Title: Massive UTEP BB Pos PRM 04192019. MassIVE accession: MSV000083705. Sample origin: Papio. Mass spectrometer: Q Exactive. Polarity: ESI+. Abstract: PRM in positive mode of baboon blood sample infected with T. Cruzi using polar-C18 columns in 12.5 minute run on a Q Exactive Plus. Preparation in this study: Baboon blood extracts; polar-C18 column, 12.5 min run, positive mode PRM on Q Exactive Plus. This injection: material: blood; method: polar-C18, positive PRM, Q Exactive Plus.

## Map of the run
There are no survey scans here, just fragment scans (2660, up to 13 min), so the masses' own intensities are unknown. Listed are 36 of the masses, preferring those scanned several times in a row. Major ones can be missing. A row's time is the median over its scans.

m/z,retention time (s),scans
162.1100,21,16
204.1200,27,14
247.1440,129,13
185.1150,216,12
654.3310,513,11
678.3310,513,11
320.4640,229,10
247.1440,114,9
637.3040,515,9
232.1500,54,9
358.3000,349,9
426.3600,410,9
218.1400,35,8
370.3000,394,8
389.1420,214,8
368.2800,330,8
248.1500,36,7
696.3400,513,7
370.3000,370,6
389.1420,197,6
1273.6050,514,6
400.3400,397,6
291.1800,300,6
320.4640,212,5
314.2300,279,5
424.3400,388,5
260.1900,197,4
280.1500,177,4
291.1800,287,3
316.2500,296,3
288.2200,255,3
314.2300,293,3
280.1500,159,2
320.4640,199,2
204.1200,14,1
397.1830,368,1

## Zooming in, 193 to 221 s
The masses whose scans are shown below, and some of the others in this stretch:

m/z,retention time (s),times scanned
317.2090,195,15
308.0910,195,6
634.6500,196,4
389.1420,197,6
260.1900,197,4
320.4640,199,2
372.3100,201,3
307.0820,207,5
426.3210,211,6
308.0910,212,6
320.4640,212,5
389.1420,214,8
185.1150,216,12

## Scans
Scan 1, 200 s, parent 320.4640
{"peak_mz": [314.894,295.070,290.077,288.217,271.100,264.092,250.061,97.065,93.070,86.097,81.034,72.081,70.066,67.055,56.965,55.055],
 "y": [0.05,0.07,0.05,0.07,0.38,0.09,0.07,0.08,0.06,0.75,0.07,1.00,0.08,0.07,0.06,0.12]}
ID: By mass alone: 86.097 C5H12N+, 72.081 C4H10N+, 70.066 C4H8N+, 67.055 C5H7+, 55.055 C4H7+.

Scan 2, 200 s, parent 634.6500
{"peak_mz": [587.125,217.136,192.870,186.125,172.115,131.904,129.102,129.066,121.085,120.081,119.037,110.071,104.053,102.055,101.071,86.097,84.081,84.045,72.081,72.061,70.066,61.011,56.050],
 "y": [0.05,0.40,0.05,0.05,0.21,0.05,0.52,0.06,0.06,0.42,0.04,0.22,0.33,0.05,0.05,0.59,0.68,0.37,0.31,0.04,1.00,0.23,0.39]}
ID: Ranked ion formulas (unconfirmed): C42H84NO2+ 0.63. Assuming C42H84NO2+: fragment formulas: 120.081 C8H10N+, 102.055 C4H8NO2+, 86.097 C5H12N+, 84.081 C5H10N+, 84.045 C4H6NO+, 72.081 C4H10N+, 70.066 C4H8N+, 56.050 C3H6N+.

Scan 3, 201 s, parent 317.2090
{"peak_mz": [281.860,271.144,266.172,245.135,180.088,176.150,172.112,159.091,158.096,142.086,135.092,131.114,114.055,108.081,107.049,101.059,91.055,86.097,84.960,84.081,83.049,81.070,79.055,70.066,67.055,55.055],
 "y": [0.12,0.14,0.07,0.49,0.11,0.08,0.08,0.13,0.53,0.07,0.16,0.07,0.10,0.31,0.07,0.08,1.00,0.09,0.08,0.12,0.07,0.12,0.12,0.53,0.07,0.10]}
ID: By mass alone: 108.081 C7H10N+, 91.055 C7H7+, 86.097 C5H12N+, 84.081 C5H10N+, 81.070 C6H9+, 79.055 C6H7+, 70.066 C4H8N+, 67.055 C5H7+, 55.055 C4H7+.

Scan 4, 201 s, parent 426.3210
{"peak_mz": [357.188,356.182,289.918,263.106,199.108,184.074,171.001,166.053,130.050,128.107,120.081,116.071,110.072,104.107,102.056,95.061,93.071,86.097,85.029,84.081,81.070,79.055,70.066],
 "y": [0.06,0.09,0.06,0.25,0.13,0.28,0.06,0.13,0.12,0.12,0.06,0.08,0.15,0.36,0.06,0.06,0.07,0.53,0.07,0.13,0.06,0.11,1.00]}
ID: By mass alone: 130.050 C5H8NO3+, 116.071 C5H10NO2+, 104.107 C5H14NO+, 102.056 C4H8NO2+, 95.061 C5H7N2+, 93.071 C7H9+, 86.097 C5H12N+, 85.029 C4H5O2+, 84.081 C5H10N+, 81.070 C6H9+, 79.055 C6H7+, 70.066 C4H8N+.

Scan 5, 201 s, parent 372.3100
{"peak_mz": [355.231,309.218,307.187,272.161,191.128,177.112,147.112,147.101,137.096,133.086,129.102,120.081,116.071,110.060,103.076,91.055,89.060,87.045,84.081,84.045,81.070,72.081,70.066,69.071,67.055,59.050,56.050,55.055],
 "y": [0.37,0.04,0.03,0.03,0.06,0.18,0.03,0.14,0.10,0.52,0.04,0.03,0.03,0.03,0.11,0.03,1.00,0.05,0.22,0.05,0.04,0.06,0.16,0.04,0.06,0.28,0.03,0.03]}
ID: Best ion formula, uncertain: C21H42NO4+.
Annotated peaks:
- 59.050: C3H7O+
- 67.055: C5H7+
- 70.066: C4H8N+
- 72.081: C4H10N+
- 84.045: C4H6NO+
- 84.081: C5H10N+
- 87.045: C4H7O2+
- 103.076: C5H11O2+
- 137.096: C9H13O+
- 147.101: C7H15O3+
- 191.128: C9H19O4+ (loss of C12H23N)

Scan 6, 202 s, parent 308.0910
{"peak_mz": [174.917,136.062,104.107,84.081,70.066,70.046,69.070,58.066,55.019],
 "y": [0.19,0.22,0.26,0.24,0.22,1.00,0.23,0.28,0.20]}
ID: Best ion formula, uncertain: C17H11N5Na+. A better scan would help confirm this.

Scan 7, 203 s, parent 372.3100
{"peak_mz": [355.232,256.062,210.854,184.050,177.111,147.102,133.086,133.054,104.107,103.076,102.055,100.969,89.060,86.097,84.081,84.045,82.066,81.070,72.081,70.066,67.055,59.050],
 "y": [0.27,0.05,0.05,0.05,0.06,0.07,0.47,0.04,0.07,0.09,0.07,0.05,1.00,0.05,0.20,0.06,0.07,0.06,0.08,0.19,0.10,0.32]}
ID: Best ion formula, uncertain: C21H42NO4+.
Annotated peaks:
- 59.050: C3H7O+
- 67.055: C5H7+
- 70.066: C4H8N+
- 72.081: C4H10N+
- 81.070: C6H9+
- 82.066: C5H8N+
- 84.045: C4H6NO+
- 84.081: C5H10N+
- 86.097: C5H12N+
- 102.055: C4H8NO2+
- 103.076: C5H11O2+
- 104.107: C5H14NO+
- 147.102: C7H15O3+

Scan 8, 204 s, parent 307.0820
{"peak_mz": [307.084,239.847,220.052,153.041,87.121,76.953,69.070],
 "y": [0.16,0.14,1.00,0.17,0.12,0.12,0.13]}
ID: Ranked ion formulas (unconfirmed): C15H15O7+ 0.59. If right, neutral C15H14O7, [M+H]+. Assuming C15H15O7+: assigned ions: 153.041 C4H9O6+, 69.070 C5H9+.

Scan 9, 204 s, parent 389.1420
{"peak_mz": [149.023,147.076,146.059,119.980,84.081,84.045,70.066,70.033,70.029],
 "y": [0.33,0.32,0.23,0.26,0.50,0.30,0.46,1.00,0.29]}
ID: By mass alone: 147.076 C5H11N2O3+, 84.081 C5H10N+, 84.045 C4H6NO+, 70.066 C4H8N+, 70.029 C3H4NO+.

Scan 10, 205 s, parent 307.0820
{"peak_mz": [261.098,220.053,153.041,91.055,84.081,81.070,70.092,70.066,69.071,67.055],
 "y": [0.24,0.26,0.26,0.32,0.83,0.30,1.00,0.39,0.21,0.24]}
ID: Best ion formula, uncertain: C16H11N4O3+. This spectrum alone may not be enough to confirm it.

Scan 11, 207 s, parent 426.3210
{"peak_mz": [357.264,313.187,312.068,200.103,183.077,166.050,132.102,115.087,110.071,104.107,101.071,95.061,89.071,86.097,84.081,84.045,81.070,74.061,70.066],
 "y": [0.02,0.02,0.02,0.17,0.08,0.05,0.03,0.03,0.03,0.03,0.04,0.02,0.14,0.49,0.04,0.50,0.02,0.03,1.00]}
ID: By mass alone: 89.071 C3H9N2O+, 86.097 C5H12N+, 84.045 C4H6NO+, 70.066 C4H8N+.

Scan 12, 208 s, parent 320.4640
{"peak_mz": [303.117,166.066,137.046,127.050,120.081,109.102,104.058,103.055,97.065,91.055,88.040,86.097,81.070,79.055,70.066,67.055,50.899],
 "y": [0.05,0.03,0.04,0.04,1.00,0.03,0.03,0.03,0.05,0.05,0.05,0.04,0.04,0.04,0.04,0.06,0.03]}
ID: By mass alone: 120.081 C8H10N+, 67.055 C5H7+.

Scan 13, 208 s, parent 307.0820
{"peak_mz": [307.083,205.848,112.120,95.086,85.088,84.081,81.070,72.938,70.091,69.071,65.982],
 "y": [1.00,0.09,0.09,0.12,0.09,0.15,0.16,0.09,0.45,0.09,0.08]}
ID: By mass alone: 95.086 C7H11+, 84.081 C5H10N+, 81.070 C6H9+, 69.071 C5H9+.

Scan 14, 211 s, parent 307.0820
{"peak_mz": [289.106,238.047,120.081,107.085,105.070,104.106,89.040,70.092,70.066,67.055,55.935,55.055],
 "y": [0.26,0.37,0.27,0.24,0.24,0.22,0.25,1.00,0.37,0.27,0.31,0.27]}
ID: By mass alone: 105.070 C8H9+, 104.106 C5H14NO+, 89.040 C7H5+, 70.066 C4H8N+, 67.055 C5H7+, 55.055 C4H7+.

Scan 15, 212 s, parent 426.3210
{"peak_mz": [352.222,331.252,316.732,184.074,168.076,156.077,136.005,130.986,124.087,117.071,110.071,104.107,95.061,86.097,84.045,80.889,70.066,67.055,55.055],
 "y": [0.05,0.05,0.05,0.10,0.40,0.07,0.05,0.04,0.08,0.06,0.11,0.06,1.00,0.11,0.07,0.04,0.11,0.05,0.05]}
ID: By mass alone: 117.071 C9H9+, 104.107 C5H14NO+, 95.061 C5H7N2+, 86.097 C5H12N+, 84.045 C4H6NO+, 70.066 C4H8N+, 67.055 C5H7+, 55.055 C4H7+.

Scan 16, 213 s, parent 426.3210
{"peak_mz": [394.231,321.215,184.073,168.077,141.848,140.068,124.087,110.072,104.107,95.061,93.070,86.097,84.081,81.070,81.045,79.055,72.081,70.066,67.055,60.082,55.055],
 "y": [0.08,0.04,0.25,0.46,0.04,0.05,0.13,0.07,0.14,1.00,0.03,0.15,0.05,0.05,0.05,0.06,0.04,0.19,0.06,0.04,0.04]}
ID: By mass alone: 104.107 C5H14NO+, 95.061 C5H7N2+, 86.097 C5H12N+, 79.055 C6H7+, 70.066 C4H8N+, 67.055 C5H7+.

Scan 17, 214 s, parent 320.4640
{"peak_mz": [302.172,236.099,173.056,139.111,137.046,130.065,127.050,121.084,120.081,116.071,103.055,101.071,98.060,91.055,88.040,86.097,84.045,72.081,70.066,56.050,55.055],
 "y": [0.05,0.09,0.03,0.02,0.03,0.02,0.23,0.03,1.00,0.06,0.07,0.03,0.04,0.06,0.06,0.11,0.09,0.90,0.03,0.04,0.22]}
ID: By mass alone: 120.081 C8H10N+, 116.071 C5H10NO2+, 103.055 C8H7+, 91.055 C7H7+, 88.040 C3H6NO2+, 86.097 C5H12N+, 84.045 C4H6NO+, 72.081 C4H10N+, 55.055 C4H7+.

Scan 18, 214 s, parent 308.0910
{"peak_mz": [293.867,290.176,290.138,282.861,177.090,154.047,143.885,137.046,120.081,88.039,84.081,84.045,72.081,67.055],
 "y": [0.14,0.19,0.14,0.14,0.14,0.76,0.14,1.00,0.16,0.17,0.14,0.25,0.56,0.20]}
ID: Ranked ion formulas (unconfirmed): C10H18N3O6S+ 0.14. By mass alone: 88.039 C3H6NO2+, 84.081 C5H10N+, 84.045 C4H6NO+, 72.081 C4H10N+, 67.055 C5H7+.

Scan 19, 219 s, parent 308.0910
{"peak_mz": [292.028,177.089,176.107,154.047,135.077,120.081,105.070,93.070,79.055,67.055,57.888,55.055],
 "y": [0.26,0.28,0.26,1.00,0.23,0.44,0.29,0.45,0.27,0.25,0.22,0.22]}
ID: Ranked ion formulas (unconfirmed): C10H18N3O6S+ 0.19. By mass alone: 105.070 C8H9+, 93.070 C7H9+, 79.055 C6H7+, 67.055 C5H7+, 55.055 C4H7+.

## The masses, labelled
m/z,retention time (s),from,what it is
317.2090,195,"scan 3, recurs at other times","not assigned (perhaps background, or a peak's tail)"
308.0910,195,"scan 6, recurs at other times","tentatively C17H11N5Na+ (perhaps background, or a peak's tail)"
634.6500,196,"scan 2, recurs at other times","not assigned (perhaps background, or a peak's tail)"
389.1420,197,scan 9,not assigned
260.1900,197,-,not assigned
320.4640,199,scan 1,not assigned
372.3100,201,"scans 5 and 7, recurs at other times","tentatively C21H42NO4+ (perhaps background, or a peak's tail)"
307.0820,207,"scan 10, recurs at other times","tentatively C16H11N4O3+ (perhaps background, or a peak's tail)"
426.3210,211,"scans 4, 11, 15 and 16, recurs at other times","not assigned (perhaps background, or a peak's tail)"
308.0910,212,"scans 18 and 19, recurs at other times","not assigned (perhaps background, or a peak's tail)"
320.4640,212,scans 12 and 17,not assigned
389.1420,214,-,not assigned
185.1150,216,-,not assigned